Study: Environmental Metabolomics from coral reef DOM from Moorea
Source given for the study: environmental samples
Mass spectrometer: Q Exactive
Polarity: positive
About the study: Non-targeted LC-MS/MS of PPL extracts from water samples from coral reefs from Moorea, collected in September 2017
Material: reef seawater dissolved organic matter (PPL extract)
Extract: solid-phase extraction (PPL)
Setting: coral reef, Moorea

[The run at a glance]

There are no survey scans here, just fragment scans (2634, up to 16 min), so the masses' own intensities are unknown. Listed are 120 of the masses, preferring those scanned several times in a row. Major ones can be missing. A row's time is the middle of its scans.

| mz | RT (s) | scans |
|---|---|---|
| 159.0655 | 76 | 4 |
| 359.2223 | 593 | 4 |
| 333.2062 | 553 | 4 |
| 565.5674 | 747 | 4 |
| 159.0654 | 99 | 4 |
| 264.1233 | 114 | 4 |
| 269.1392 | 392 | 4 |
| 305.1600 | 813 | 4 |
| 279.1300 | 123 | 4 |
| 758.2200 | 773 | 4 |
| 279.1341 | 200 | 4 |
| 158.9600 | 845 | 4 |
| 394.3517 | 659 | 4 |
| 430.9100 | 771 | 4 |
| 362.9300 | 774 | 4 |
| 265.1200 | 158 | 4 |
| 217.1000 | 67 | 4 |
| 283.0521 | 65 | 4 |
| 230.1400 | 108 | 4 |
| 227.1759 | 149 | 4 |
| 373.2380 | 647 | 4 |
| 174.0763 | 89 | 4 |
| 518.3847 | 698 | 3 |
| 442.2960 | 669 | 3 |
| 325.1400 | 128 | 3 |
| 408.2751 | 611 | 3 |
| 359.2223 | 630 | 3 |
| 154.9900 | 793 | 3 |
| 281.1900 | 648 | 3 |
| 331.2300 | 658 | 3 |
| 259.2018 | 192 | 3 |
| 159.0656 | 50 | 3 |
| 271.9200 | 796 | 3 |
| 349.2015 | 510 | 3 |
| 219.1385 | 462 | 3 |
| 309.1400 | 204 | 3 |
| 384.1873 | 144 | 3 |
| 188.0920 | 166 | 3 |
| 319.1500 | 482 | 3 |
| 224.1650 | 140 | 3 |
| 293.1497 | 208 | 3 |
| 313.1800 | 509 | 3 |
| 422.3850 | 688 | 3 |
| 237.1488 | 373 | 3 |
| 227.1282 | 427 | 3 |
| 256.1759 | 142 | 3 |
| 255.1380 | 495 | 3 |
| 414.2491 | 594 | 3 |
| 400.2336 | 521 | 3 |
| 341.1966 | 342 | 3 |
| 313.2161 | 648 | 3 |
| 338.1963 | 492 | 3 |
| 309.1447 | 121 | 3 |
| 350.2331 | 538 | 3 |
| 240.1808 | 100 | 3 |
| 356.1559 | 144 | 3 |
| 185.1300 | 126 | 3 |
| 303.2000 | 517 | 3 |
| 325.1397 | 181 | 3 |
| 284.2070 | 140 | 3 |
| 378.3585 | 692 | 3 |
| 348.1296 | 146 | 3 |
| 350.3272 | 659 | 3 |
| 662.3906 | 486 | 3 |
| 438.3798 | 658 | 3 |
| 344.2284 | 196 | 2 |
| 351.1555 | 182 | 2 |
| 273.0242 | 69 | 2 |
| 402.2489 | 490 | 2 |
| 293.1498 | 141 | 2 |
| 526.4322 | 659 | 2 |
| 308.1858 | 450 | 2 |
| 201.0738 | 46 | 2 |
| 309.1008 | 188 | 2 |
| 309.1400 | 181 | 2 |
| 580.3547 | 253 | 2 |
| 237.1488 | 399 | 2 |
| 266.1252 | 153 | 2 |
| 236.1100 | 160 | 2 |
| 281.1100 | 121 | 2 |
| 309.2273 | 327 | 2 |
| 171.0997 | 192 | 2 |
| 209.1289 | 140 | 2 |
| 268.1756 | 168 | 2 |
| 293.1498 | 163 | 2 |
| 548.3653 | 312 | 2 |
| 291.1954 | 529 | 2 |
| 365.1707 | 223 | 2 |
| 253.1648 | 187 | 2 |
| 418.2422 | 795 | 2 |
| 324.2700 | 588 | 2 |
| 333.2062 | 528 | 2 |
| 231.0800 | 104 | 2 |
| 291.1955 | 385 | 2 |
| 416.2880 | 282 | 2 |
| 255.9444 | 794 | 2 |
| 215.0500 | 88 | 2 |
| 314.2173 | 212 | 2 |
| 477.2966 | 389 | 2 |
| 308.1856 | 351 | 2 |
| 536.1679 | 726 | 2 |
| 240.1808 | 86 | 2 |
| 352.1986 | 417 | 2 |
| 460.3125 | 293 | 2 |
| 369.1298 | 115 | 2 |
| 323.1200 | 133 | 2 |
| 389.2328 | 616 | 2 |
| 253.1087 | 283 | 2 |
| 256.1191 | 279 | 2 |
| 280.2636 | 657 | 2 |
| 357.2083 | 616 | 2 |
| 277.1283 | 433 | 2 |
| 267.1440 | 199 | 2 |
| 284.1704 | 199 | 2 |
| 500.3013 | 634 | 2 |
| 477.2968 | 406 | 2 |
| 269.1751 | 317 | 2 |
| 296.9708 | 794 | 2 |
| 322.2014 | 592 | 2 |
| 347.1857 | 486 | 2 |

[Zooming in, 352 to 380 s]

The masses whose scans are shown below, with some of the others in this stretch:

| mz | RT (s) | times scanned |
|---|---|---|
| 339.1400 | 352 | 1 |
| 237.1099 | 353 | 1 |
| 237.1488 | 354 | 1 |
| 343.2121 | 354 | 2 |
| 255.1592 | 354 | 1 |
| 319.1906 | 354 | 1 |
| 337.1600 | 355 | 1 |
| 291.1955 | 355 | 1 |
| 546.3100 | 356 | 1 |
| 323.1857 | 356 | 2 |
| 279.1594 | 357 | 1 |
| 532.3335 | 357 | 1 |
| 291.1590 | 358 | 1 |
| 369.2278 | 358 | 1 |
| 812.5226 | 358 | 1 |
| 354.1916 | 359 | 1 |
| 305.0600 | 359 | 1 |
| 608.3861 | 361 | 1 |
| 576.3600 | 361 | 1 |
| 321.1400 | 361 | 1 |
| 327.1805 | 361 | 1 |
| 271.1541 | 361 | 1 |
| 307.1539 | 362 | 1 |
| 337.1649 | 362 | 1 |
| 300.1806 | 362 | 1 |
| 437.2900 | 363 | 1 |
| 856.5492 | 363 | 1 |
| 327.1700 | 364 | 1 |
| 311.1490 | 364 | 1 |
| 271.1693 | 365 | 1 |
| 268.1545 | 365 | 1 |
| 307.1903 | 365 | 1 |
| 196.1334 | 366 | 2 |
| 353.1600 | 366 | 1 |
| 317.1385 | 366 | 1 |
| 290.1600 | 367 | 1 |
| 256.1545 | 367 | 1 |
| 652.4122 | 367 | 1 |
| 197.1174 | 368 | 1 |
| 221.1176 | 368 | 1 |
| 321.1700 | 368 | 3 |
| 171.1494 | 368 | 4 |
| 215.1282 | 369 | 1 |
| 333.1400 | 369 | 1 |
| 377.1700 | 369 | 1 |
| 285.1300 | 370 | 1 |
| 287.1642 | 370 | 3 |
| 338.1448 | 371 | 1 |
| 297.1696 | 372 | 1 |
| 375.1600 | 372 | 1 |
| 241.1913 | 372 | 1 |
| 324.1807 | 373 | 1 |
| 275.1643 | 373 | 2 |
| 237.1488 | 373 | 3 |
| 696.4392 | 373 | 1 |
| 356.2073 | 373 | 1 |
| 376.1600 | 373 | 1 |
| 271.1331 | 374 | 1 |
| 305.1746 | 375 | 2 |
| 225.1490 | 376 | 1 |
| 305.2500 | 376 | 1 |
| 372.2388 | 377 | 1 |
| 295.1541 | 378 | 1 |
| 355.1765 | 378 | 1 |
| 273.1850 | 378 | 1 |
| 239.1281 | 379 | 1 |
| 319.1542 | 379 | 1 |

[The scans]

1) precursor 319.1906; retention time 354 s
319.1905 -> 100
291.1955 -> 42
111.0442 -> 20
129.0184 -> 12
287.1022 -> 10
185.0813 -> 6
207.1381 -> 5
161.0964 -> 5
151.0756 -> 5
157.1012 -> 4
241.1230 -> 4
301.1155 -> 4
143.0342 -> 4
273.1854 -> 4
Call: Composition C19H27O4+; not identified further. (p = 0.99).
Assigned peaks:
111.0442 C6H7O2+
129.0184 C5H5O4+ (loss of C14H22)
143.0342 C6H7O4+ (loss of C13H20)
151.0756 C9H11O2+ (loss of C10H16O2)
157.1012 C12H13+ (loss of C7H14O4)
161.0964 C11H13O+ (loss of C8H14O3)
185.0813 C9H13O4+ (loss of C10H14)
207.1381 C13H19O2+ (loss of C6H8O2)
241.1230 C16H17O2+
273.1854 C18H25O2+ (loss of CH2O2)
291.1955 C18H27O3+ (loss of CO)
319.1905 C19H27O4+ (precursor)

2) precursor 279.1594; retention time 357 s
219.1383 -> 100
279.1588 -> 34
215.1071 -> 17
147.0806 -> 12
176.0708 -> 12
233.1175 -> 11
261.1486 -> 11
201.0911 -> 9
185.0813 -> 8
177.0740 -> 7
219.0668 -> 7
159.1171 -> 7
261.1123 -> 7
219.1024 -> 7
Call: Composition C16H23O4+; not identified further. (p = 0.99).
Assigned peaks:
147.0806 C10H11O+ (loss of C6H12O3)
159.1171 C12H15+ (loss of C4H8O4)
185.0813 C9H13O4+ (loss of C7H10)
201.0911 C13H13O2+
215.1071 C14H15O2+
219.1024 C13H15O3+ (loss of C3H8O)
219.1383 C14H19O2+ (loss of C2H4O2)
233.1175 C14H17O3+ (loss of C2H6O)
261.1486 C16H21O3+ (loss of H2O)
279.1588 C16H23O4+ (precursor)

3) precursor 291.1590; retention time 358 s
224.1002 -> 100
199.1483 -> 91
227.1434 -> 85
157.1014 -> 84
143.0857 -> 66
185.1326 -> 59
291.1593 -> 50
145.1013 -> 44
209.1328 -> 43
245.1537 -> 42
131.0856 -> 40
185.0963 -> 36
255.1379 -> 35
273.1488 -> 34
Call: Composition C17H23O4+; not identified further. (p = 1.00).
Assigned peaks:
143.0857 C11H11+ (loss of C6H12O4)
157.1014 C12H13+ (loss of C5H10O4)
185.0963 C13H13O+ (loss of C4H10O3)
185.1326 C14H17+ (loss of C3H6O4)
199.1483 C15H19+ (loss of C2H4O4)
209.1328 C16H17+
227.1434 C16H19O+ (loss of CH2O2 + H2O)
245.1537 C16H21O2+ (loss of CH2O2)
255.1379 C17H19O2+ (loss of 2 H2O)
273.1488 C17H21O3+ (loss of H2O)
291.1593 C17H23O4+ (precursor)

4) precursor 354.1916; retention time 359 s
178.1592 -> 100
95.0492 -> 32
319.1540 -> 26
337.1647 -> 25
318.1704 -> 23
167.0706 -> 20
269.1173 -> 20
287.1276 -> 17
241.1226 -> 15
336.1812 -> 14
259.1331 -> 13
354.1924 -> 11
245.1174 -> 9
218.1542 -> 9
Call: Composition C18H28NO6+; not identified further. (p = 0.99).
Assigned peaks:
95.0492 C6H7O+
167.0706 C9H11O3+ (loss of C9H17NO3)
178.1592 C12H20N+ (loss of C6H8O6)
218.1542 C14H20NO+ (loss of C4H8O5)
241.1226 C16H17O2+
245.1174 C15H17O3+
259.1331 C16H19O3+
269.1173 C17H17O3+
287.1276 C17H19O4+
318.1704 C18H24NO4+ (loss of 2 H2O)
319.1540 C18H23O5+ (loss of H2O + NH3)
336.1812 C18H26NO5+ (loss of H2O)
337.1647 C18H25O6+ (loss of NH3)
354.1924 C18H28NO6+ (precursor)

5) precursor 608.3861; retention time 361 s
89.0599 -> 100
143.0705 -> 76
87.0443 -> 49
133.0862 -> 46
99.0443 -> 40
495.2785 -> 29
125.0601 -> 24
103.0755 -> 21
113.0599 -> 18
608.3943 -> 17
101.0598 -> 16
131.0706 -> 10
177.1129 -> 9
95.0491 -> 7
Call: [M+NH4]+ of C26H54O14; a weak lead is HO-PEG13-OH, OCCOCCOCCOCCOCCOCCOCCOCCOCCOCCOCCOCCOCCO or something close to it. (p = 0.50).
Ranked candidates for C26H54O14 [M+NH4]+:
HO-PEG13-OH, OCCOCCOCCOCCOCCOCCOCCOCCOCCOCCOCCOCCOCCO: 17%
not listed: 83%
Assigned peaks:
87.0443 C4H7O2+
89.0599 C4H9O2+
95.0491 C6H7O+
99.0443 C5H7O2+
101.0598 C5H9O2+
103.0755 C5H11O2+
113.0599 C6H9O2+
125.0601 C7H9O2+
131.0706 C6H11O3+
133.0862 C6H13O3+
143.0705 C7H11O3+
177.1129 C8H17O4+

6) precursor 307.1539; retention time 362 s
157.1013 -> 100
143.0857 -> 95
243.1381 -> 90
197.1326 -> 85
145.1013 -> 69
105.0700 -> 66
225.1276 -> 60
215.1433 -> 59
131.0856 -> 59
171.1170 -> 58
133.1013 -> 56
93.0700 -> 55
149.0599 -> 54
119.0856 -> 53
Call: Composition C17H23O5+; not identified further. (p = 1.00).
Assigned peaks:
93.0700 C7H9+
105.0700 C8H9+
119.0856 C9H11+ (loss of C8H12O5)
133.1013 C10H13+ (loss of C7H10O5)
143.0857 C11H11+ (loss of C6H12O5)
149.0599 C9H9O2+ (loss of C8H14O3)
157.1013 C12H13+ (loss of C5H10O5)
171.1170 C13H15+ (loss of C4H8O5)
197.1326 C15H17+ (loss of C2H6O5)
215.1433 C15H19O+ (loss of C2H4O4)
225.1276 C16H17O+
243.1381 C16H19O2+ (loss of CH2O2 + H2O)

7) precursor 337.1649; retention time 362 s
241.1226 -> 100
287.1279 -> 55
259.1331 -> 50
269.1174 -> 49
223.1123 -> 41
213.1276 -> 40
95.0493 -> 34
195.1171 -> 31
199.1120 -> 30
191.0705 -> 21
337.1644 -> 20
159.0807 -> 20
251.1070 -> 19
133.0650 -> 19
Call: Composition C18H25O6+; not identified further. (p = 1.00).
Assigned peaks:
95.0493 C6H7O+
133.0650 C9H9O+
159.0807 C11H11O+ (loss of C7H14O5)
191.0705 C11H11O3+ (loss of C7H14O3)
195.1171 C15H15+
199.1120 C14H15O+ (loss of C4H10O5)
213.1276 C15H17O+ (loss of C3H8O5)
223.1123 C16H15O+
241.1226 C16H17O2+
251.1070 C17H15O2+
259.1331 C16H19O3+ (loss of C2H6O3)
269.1174 C17H17O3+
287.1279 C17H19O4+
337.1644 C18H25O6+ (precursor)

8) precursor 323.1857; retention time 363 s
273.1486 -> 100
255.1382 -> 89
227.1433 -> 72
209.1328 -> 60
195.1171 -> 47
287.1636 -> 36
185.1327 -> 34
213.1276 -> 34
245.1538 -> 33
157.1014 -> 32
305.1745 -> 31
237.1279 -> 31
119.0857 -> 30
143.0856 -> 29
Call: Composition C18H27O5+; not identified further. (p = 1.00).
Assigned peaks:
119.0857 C9H11+
143.0856 C11H11+ (loss of C7H16O5)
157.1014 C12H13+ (loss of C6H14O5)
185.1327 C14H17+ (loss of C4H10O5)
195.1171 C15H15+
209.1328 C16H17+
213.1276 C15H17O+
227.1433 C16H19O+
237.1279 C17H17O+
245.1538 C16H21O2+ (loss of C2H6O3)
255.1382 C17H19O2+
273.1486 C17H21O3+
287.1636 C18H23O3+ (loss of 2 H2O)
305.1745 C18H25O4+ (loss of H2O)

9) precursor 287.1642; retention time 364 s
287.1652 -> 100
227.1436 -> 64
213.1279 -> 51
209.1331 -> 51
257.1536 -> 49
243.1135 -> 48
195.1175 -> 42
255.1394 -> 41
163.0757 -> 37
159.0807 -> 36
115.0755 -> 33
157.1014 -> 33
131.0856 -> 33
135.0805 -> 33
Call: Composition C18H23O3+; not identified further. (p = 1.00).
Assigned peaks:
115.0755 C6H11O2+ (loss of C12H12O)
135.0805 C9H11O+ (loss of C9H12O2)
157.1014 C12H13+ (loss of C6H10O3)
159.0807 C11H11O+ (loss of C7H12O2)
163.0757 C10H11O2+ (loss of C8H12O)
195.1175 C15H15+ (loss of C3H8O3)
209.1331 C16H17+ (loss of C2H6O3)
213.1279 C15H17O+ (loss of C3H6O2)
227.1436 C16H19O+ (loss of C2H4O2)
257.1536 C17H21O2+ (loss of CH2O)
287.1652 C18H23O3+ (precursor)

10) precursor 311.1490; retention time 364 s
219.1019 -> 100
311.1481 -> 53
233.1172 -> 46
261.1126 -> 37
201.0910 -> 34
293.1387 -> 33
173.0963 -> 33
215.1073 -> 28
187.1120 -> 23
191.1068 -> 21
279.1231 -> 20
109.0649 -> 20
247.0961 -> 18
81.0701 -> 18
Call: C16H23O6+; most likely C16H22O6 as [M+H]+. No structure assigned. (p = 0.84).
Assigned peaks:
81.0701 C6H9+
109.0649 C7H9O+
173.0963 C12H13O+ (loss of C4H10O5)
187.1120 C13H15O+ (loss of C3H8O5)
191.1068 C12H15O2+ (loss of C4H8O4)
201.0910 C13H13O2+
215.1073 C14H15O2+
219.1019 C13H15O3+ (loss of C3H8O3)
233.1172 C14H17O3+ (loss of C2H6O3)
247.0961 C14H15O4+
261.1126 C15H17O4+
279.1231 C15H19O5+ (loss of CH4O)
293.1387 C16H21O5+ (loss of H2O)
311.1481 C16H23O6+ (precursor)

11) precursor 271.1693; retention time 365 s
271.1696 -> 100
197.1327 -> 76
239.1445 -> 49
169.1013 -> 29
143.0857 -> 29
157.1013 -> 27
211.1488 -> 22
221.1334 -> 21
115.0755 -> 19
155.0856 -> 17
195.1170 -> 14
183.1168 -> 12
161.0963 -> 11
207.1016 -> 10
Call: Composition C18H23O2+; not identified further. (p = 1.00).
Assigned peaks:
115.0755 C6H11O2+ (loss of C12H12)
143.0857 C11H11+ (loss of C7H12O2)
155.0856 C12H11+ (loss of C6H12O2)
157.1013 C12H13+ (loss of C6H10O2)
161.0963 C11H13O+ (loss of C7H10O)
169.1013 C13H13+ (loss of C5H10O2)
183.1168 C14H15+ (loss of C4H8O2)
195.1170 C15H15+ (loss of C3H8O2)
197.1327 C15H17+ (loss of C3H6O2)
211.1488 C16H19+ (loss of C2H4O2)
221.1334 C17H17+
271.1696 C18H23O2+ (precursor)

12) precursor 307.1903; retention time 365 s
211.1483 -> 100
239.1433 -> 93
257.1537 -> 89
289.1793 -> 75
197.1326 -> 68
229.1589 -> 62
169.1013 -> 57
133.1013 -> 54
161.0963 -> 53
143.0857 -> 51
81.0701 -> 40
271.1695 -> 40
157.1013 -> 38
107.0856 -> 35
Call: Composition C18H27O4+; not identified further. (p = 0.91).
Assigned peaks:
81.0701 C6H9+
107.0856 C8H11+
133.1013 C10H13+ (loss of C8H14O4)
143.0857 C11H11+ (loss of C7H16O4)
157.1013 C12H13+ (loss of C6H14O4)
161.0963 C11H13O+ (loss of C7H14O3)
197.1326 C15H17+
211.1483 C16H19+
229.1589 C16H21O+ (loss of C2H6O3)
239.1433 C17H19O+
257.1537 C17H21O2+
271.1695 C18H23O2+ (loss of 2 H2O)
289.1793 C18H25O3+ (loss of H2O)

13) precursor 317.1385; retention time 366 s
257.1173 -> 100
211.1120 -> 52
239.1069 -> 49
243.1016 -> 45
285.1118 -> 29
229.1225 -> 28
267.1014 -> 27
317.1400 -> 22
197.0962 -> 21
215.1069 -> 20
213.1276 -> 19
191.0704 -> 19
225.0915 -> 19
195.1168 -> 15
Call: Composition C18H21O5+; not identified further. (p = 1.00).
Assigned peaks:
191.0704 C11H11O3+ (loss of C7H10O2)
195.1168 C15H15+ (loss of C3H6O5)
197.0962 C14H13O+ (loss of C4H8O4)
211.1120 C15H15O+ (loss of C3H6O4)
213.1276 C15H17O+ (loss of C3H4O4)
215.1069 C14H15O2+ (loss of C4H6O3)
225.0915 C15H13O2+ (loss of C3H8O3)
229.1225 C15H17O2+ (loss of C3H4O3)
239.1069 C16H15O2+ (loss of C2H6O3)
243.1016 C15H15O3+ (loss of C3H6O2)
257.1173 C16H17O3+ (loss of C2H4O2)
267.1014 C17H15O3+
285.1118 C17H17O4+ (loss of CH4O)
317.1400 C18H21O5+ (precursor)

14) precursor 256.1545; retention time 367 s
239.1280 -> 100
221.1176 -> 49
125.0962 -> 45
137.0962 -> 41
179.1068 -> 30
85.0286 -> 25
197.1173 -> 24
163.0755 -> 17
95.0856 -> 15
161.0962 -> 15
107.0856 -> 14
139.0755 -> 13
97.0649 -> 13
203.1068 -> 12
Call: C13H22NO4+; most likely C13H18O4 as [M+NH4]+. No structure assigned. (p = 0.99).
Assigned peaks:
85.0286 C4H5O2+ (loss of C9H17NO2)
95.0856 C7H11+ (loss of C6H11NO4)
97.0649 C6H9O+ (loss of C7H13NO3)
107.0856 C8H11+ (loss of C5H11NO4)
125.0962 C8H13O+ (loss of C5H9NO3)
137.0962 C9H13O+ (loss of C4H9NO3)
139.0755 C8H11O2+ (loss of C5H11NO2)
161.0962 C11H13O+
163.0755 C10H11O2+
179.1068 C11H15O2+ (loss of C2H7NO2)
197.1173 C11H17O3+ (loss of C2H5NO)
203.1068 C13H15O2+ (loss of 2 H2O + NH3)
221.1176 C13H17O3+ (loss of H2O + NH3)
239.1280 C13H19O4+ (loss of NH3)

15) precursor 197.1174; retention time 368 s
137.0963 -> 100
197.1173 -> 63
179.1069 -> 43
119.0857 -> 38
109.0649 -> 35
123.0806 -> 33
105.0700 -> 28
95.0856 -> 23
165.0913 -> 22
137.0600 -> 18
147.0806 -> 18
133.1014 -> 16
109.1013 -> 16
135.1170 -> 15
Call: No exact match. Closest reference: Methyl jasmonate, CCC=CCC1C(=O)CCC1CC(=O)OC ([M+H]+ 225.1485), shifted by -28.0313 (-C2H4). Ion C11H17O3+, neutral C11H16O3. Treat the relationship as a lead only.
Assigned peaks:
95.0856 C7H11+ (loss of C4H6O3)
105.0700 C8H9+ (loss of C3H8O3)
109.0649 C7H9O+ (loss of C4H8O2)
109.1013 C8H13+ (loss of C3H4O3)
119.0857 C9H11+ (loss of C2H6O3)
123.0806 C8H11O+ (loss of C3H6O2)
133.1014 C10H13+ (loss of CH2O2 + H2O)
137.0600 C8H9O2+ (loss of C3H8O)
137.0963 C9H13O+ (loss of C2H4O2)
147.0806 C10H11O+
165.0913 C10H13O2+ (loss of CH4O)
179.1069 C11H15O2+ (loss of H2O)
197.1173 C11H17O3+ (precursor)

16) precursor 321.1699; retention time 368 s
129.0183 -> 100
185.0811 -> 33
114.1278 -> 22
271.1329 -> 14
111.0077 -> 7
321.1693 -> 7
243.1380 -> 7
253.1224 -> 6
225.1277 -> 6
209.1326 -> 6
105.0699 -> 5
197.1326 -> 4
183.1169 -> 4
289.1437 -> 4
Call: Composition C18H25O5+; not identified further. (p = 0.97).
Assigned peaks:
105.0699 C8H9+
111.0077 C5H3O3+
129.0183 C5H5O4+ (loss of C13H20O)
183.1169 C14H15+ (loss of C4H10O5)
185.0811 C9H13O4+ (loss of C9H12O)
197.1326 C15H17+ (loss of C3H8O5)
209.1326 C16H17+
225.1277 C16H17O+
243.1380 C16H19O2+ (loss of C2H6O3)
253.1224 C17H17O2+
271.1329 C17H19O3+
289.1437 C17H21O4+ (loss of CH4O)
321.1693 C18H25O5+ (precursor)

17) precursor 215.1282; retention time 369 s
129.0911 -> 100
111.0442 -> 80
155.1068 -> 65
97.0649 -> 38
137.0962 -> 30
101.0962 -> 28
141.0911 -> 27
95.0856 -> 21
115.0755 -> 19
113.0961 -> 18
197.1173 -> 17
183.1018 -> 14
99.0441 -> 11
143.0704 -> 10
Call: Composition C11H19O4+; not identified further. (p = 0.98).
Assigned peaks:
95.0856 C7H11+ (loss of C4H8O4)
97.0649 C6H9O+ (loss of C5H10O3)
99.0441 C5H7O2+ (loss of C6H12O2)
101.0962 C6H13O+ (loss of C5H6O3)
111.0442 C6H7O2+ (loss of C5H12O2)
113.0961 C7H13O+ (loss of C4H6O3)
115.0755 C6H11O2+ (loss of C5H8O2)
129.0911 C7H13O2+ (loss of C4H6O2)
137.0962 C9H13O+ (loss of C2H6O3)
141.0911 C8H13O2+ (loss of C3H6O2)
143.0704 C7H11O3+ (loss of C4H8O)
155.1068 C9H15O2+ (loss of C2H4O2)
183.1018 C10H15O3+ (loss of CH4O)
197.1173 C11H17O3+ (loss of H2O)

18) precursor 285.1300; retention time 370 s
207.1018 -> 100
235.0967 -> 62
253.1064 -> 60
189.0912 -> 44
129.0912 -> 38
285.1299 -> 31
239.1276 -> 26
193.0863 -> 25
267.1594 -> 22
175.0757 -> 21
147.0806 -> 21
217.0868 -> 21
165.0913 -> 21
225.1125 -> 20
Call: Small ions: 129.0912 C7H13O2+.

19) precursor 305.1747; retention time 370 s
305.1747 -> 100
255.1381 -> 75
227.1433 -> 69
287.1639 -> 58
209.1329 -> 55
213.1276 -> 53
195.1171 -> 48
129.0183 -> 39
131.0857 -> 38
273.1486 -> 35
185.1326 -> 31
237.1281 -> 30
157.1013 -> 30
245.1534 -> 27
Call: Composition C18H25O4+; not identified further. (p = 1.00).
Assigned peaks:
129.0183 C5H5O4+ (loss of C13H20)
157.1013 C12H13+ (loss of C6H12O4)
185.1326 C14H17+ (loss of C4H8O4)
195.1171 C15H15+
209.1329 C16H17+
213.1276 C15H17O+ (loss of C3H8O3)
227.1433 C16H19O+ (loss of C2H6O3)
237.1281 C17H17O+
245.1534 C16H21O2+ (loss of C2H4O2)
255.1381 C17H19O2+
273.1486 C17H21O3+ (loss of CH4O)
287.1639 C18H23O3+ (loss of H2O)
305.1747 C18H25O4+ (precursor)

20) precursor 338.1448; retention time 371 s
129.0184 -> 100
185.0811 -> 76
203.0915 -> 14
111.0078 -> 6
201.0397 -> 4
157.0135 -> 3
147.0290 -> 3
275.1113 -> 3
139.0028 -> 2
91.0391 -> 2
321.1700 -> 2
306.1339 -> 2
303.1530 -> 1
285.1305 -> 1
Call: C13H24NO9+; most likely C13H20O9 as [M+NH4]+. No structure assigned. (p = 0.99). Likely class: Carboxylic acids and derivatives.
Ranked candidates for C13H20O9 [M+NH4]+:
CCCCOC(=O)CC(O)(CC(=O)OC(C)C(=O)O)C(=O)O (in silico): 10%
CCOC(=O)CC(O)(CC(=O)OCC(=O)OC)C(=O)OCC: 4%
not listed: 86%
Assigned peaks:
111.0078 C5H3O3+
129.0184 C5H5O4+
185.0811 C9H13O4+ (loss of C4H11NO5)
203.0915 C9H15O5+ (loss of C4H9NO4)

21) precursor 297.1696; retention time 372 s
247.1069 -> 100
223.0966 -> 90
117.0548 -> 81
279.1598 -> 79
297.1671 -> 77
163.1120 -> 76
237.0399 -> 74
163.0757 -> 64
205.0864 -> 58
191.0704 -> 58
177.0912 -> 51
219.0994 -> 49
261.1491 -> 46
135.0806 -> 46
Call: Precursor loses H2O to 279.1598, 2 H2O to 261.1491. Small ions: 163.1120 C11H15O+, 135.0806 C9H11O+, 117.0548 C5H9O3+.

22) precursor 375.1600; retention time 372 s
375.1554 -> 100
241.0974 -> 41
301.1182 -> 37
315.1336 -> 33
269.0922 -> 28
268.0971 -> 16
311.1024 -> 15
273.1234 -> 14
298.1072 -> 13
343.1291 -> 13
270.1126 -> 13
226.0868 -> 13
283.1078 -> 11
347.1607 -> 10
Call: Likely metal adduct ion. (p = 0.60)

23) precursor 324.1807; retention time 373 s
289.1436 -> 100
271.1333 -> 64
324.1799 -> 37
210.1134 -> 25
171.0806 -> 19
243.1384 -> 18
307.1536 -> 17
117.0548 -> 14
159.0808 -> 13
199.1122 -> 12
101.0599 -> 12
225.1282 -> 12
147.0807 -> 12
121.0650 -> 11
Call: Composition C17H26NO5+; not identified further. (p = 1.00).
Assigned peaks:
101.0599 C5H9O2+
117.0548 C5H9O3+
121.0650 C8H9O+
147.0807 C10H11O+ (loss of C7H15NO4)
159.0808 C11H11O+ (loss of C6H15NO4)
171.0806 C12H11O+
199.1122 C14H15O+
210.1134 C11H16NO3+ (loss of C6H10O2)
225.1282 C16H17O+
243.1384 C16H19O2+
271.1333 C17H19O3+ (loss of 2 H2O + NH3)
289.1436 C17H21O4+ (loss of H2O + NH3)
307.1536 C17H23O5+ (loss of NH3)
324.1799 C17H26NO5+ (precursor)

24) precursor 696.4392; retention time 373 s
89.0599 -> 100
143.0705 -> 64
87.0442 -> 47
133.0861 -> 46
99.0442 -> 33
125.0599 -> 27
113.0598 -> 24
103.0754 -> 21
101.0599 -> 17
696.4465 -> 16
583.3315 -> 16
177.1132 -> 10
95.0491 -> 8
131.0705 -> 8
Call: [M+NH4]+ of C30H62O16; a weak lead is HO-PEG15-OH, OCCOCCOCCOCCOCCOCCOCCOCCOCCOCCOCCOCCOCCOCCOCCO or something close to it. This spectrum alone may not be enough to confirm it. (p = 0.55).
Ranked candidates for C30H62O16 [M+NH4]+:
HO-PEG15-OH, OCCOCCOCCOCCOCCOCCOCCOCCOCCOCCOCCOCCOCCOCCOCCO: 27%
not listed: 73%
Assigned peaks:
87.0442 C4H7O2+
89.0599 C4H9O2+
95.0491 C6H7O+
99.0442 C5H7O2+
101.0599 C5H9O2+
103.0754 C5H11O2+
113.0598 C6H9O2+
125.0599 C7H9O2+
131.0705 C6H11O3+
133.0861 C6H13O3+
143.0705 C7H11O3+
177.1132 C8H17O4+
583.3315 C27H51O13+
696.4465 C30H66NO16+ (precursor)

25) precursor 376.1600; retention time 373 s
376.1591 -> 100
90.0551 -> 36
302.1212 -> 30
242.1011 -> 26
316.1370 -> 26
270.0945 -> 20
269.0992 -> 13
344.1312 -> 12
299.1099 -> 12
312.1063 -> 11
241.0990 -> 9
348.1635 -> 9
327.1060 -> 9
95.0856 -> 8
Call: Small ions: 95.0856 C7H11+, 90.0551 C3H8NO2+.

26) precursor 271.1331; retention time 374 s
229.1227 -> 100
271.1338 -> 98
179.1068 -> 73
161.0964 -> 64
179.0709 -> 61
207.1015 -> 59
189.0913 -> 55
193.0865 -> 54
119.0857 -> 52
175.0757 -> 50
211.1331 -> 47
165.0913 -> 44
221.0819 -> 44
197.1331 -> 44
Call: Composition C17H19O3+; not identified further. (p = 0.99).
Assigned peaks:
119.0857 C9H11+ (loss of C8H8O3)
161.0964 C11H13O+ (loss of C6H6O2)
165.0913 C10H13O2+ (loss of C7H6O)
175.0757 C11H11O2+ (loss of C6H8O)
179.0709 C10H11O3+ (loss of C7H8)
179.1068 C11H15O2+ (loss of C6H4O)
189.0913 C12H13O2+ (loss of C5H6O)
193.0865 C11H13O3+ (loss of C6H6)
197.1331 C15H17+ (loss of C2H2O3)
207.1015 C12H15O3+ (loss of C5H4)
229.1227 C15H17O2+ (loss of C2H2O)
271.1338 C17H19O3+ (precursor)

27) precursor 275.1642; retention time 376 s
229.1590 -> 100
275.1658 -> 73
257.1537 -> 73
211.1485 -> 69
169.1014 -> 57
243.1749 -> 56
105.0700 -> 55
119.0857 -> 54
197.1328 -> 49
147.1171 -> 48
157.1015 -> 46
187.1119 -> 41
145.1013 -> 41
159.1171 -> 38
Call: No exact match. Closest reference: Damsin, C=C1C(=O)OC2C1CCC(C)C1CCC(=O)C12C ([M+H]+ 249.1485), shifted by +26.0157 (+C2H2). Formula C17H22O3, [M+H]+. Most simply C2H2 more (two carbons and a double bond), position undetermined. The scaffold is a hypothesis.
Assigned peaks:
105.0700 C8H9+ (loss of C9H14O3)
119.0857 C9H11+ (loss of C8H12O3)
147.1171 C11H15+ (loss of C6H8O3)
157.1015 C12H13+ (loss of C5H10O3)
159.1171 C12H15+ (loss of C5H8O3)
169.1014 C13H13+ (loss of C4H10O3)
187.1119 C13H15O+ (loss of C4H8O2)
197.1328 C15H17+ (loss of C2H6O3)
211.1485 C16H19+ (loss of CH2O2 + H2O)
229.1590 C16H21O+ (loss of CH2O2)
257.1537 C17H21O2+ (loss of H2O)
275.1658 C17H23O3+ (precursor)

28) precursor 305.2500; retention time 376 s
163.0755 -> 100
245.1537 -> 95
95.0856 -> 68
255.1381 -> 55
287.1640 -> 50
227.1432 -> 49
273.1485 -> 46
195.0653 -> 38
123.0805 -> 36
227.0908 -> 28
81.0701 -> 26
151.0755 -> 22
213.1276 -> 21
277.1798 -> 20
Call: Small ions: 95.0856 C7H11+, 81.0701 C6H9+.

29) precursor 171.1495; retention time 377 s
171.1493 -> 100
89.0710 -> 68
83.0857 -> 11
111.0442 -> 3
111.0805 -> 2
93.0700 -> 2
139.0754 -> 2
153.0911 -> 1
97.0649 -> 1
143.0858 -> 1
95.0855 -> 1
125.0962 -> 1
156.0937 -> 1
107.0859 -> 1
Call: C9H19N2O+; most likely C9H18N2O as [M+H]+. No structure assigned. (p = 0.89).
Ranked candidates for C9H18N2O [M+H]+:
3-Cyclohexyl-1,1-dimethylurea, CN(C)C(=O)NC1CCCCC1: 14%
1-Cyclohexyl-3-ethylurea, CCNC(=O)NC1CCCCC1: 5%
not listed: 81%
Assigned peaks:
83.0857 C6H11+ (loss of C3H8N2O)
89.0710 C3H9N2O+ (loss of C6H10)
171.1493 C9H19N2O+ (precursor)

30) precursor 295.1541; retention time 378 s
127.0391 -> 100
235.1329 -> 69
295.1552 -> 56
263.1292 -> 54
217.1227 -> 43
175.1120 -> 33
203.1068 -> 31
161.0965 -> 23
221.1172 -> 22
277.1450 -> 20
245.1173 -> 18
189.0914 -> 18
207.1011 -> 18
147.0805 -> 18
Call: C16H23O5+; most likely C16H22O5 as [M+H]+. No structure assigned. (p = 0.87).
Assigned peaks:
127.0391 C6H7O3+ (loss of C10H16O2)
147.0805 C10H11O+ (loss of C6H12O4)
161.0965 C11H13O+ (loss of C5H10O4)
175.1120 C12H15O+ (loss of C4H8O4)
189.0914 C12H13O2+ (loss of C4H10O3)
203.1068 C13H15O2+ (loss of C3H8O3)
207.1011 C12H15O3+ (loss of C4H8O2)
217.1227 C14H17O2+ (loss of C2H6O3)
221.1172 C13H17O3+ (loss of C3H6O2)
235.1329 C14H19O3+ (loss of C2H4O2)
245.1173 C15H17O3+
295.1552 C16H23O5+ (precursor)

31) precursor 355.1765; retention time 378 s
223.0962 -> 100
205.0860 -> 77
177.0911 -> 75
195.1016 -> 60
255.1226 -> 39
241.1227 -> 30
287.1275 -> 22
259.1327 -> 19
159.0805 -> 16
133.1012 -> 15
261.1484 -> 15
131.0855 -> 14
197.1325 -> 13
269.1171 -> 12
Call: Ion formula probably C18H27O7+. (p = 0.72).
Assigned peaks:
133.1012 C10H13+
159.0805 C11H11O+ (loss of C7H16O6)
177.0911 C11H13O2+ (loss of C7H14O5)
195.1016 C11H15O3+ (loss of C7H12O4)
197.1325 C15H17+
205.0860 C12H13O3+ (loss of C6H14O4)
223.0962 C12H15O4+ (loss of C6H12O3)
241.1227 C16H17O2+
255.1226 C13H19O5+ (loss of C5H8O2)
259.1327 C16H19O3+
261.1484 C16H21O3+ (loss of C2H6O4)
269.1171 C17H17O3+
287.1275 C17H19O4+

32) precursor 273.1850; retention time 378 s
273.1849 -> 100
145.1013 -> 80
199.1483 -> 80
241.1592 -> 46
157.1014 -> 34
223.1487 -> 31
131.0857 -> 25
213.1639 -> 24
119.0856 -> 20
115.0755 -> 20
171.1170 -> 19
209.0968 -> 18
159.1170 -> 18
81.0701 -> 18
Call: Composition C18H25O2+; not identified further. (p = 0.96).
Assigned peaks:
81.0701 C6H9+ (loss of C12H16O2)
115.0755 C6H11O2+ (loss of C12H14)
119.0856 C9H11+ (loss of C9H14O2)
157.1014 C12H13+ (loss of C6H12O2)
159.1170 C12H15+ (loss of C6H10O2)
171.1170 C13H15+ (loss of C5H10O2)
199.1483 C15H19+ (loss of C3H6O2)
213.1639 C16H21+ (loss of C2H4O2)
223.1487 C17H19+
241.1592 C17H21O+ (loss of CH4O)
273.1849 C18H25O2+ (precursor)

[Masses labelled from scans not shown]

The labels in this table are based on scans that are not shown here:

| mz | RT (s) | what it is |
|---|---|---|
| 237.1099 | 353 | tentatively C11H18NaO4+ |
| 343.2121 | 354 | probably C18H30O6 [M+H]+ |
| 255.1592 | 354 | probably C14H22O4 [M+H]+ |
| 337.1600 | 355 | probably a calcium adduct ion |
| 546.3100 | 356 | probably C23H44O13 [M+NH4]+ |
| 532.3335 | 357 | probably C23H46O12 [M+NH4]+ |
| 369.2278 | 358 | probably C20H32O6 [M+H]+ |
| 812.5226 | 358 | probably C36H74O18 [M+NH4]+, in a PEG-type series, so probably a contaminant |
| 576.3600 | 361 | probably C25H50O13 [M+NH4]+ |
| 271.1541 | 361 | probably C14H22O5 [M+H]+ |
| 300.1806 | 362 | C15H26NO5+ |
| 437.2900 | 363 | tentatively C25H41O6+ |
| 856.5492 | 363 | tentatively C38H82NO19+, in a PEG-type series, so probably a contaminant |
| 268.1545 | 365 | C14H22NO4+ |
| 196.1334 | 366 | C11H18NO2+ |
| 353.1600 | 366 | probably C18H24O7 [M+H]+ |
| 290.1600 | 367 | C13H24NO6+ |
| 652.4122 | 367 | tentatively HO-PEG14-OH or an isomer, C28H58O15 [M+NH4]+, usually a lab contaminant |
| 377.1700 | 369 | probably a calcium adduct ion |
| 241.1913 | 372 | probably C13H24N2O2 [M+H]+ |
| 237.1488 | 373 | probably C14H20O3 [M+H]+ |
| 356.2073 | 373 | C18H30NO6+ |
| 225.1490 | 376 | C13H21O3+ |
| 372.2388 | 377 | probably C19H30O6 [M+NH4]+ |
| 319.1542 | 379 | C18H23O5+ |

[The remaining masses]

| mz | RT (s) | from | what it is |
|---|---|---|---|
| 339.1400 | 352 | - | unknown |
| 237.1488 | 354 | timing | probably [M+H-H2O]+ of the molecule that gives 255.1592 (C14H22O4) |
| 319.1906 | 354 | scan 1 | C19H27O4+ |
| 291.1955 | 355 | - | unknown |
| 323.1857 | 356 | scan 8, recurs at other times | C18H27O5+ (perhaps background, or a peak's tail) |
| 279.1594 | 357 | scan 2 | C16H23O4+ |
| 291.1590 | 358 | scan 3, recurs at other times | C17H23O4+ (perhaps background, or a peak's tail) |
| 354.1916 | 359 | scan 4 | C18H28NO6+ |
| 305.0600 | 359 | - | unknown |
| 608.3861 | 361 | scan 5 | tentatively HO-PEG13-OH or an isomer, C26H54O14 [M+NH4]+, usually a lab contaminant |
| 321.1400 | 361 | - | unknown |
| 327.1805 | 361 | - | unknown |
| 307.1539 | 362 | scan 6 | C17H23O5+ |
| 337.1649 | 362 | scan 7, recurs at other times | C18H25O6+ (perhaps background, or a peak's tail) |
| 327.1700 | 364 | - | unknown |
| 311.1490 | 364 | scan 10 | probably C16H22O6 [M+H]+ |
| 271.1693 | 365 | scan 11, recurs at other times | C18H23O2+ (perhaps background, or a peak's tail) |
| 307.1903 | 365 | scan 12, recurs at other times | C18H27O4+ (perhaps background, or a peak's tail) |
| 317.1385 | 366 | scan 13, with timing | probably [M+H-2H2O]+ of the molecule that gives 353.1600 (C18H24O7) |
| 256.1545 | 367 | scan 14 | probably C13H18O4 [M+NH4]+ |
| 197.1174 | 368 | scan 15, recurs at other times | probably C11H16O3 [M+H]+ (perhaps background, or a peak's tail) |
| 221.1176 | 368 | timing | probably [M+H-H2O]+ of the molecule that gives 256.1545 (C13H18O4) |
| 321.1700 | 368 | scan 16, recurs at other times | C18H25O5+ (perhaps background, or a peak's tail) |
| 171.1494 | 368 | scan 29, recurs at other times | probably C9H18N2O [M+H]+ (perhaps background, or a peak's tail) |
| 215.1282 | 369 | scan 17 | C11H19O4+ |
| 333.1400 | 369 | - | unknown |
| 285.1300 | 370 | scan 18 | unknown |
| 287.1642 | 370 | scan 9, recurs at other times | C18H23O3+ (perhaps background, or a peak's tail) |
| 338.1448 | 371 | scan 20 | probably C13H20O9 [M+NH4]+ |
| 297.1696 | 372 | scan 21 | unknown |
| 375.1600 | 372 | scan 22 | probably a metal adduct ion |
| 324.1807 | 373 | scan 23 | C17H26NO5+ |
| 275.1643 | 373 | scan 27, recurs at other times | probably C17H22O3 [M+H]+ (perhaps background, or a peak's tail) |
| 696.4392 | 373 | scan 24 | tentatively HO-PEG15-OH or an isomer, C30H62O16 [M+NH4]+, usually a lab contaminant |
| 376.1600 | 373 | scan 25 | unknown |
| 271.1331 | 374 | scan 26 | C17H19O3+ |
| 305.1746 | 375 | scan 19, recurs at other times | C18H25O4+ (perhaps background, or a peak's tail) |
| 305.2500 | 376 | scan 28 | unknown |
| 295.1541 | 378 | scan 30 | probably C16H22O5 [M+H]+ |
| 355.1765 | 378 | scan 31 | tentatively C18H27O7+ |
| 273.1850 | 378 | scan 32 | C18H25O2+ |
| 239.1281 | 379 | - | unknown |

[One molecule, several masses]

- At 354 s, 2 masses probably come from one molecule, C14H22O4: 255.1592 [M+H]+ and 237.1488 [M+H-H2O]+.
- At 366 s, 2 masses probably come from one molecule, C18H24O7: 353.1600 [M+H]+ and 317.1385 [M+H-2H2O]+.
- At 367 s, 2 masses probably come from one molecule, C13H18O4: 256.1545 [M+NH4]+ and 221.1176 [M+H-H2O]+.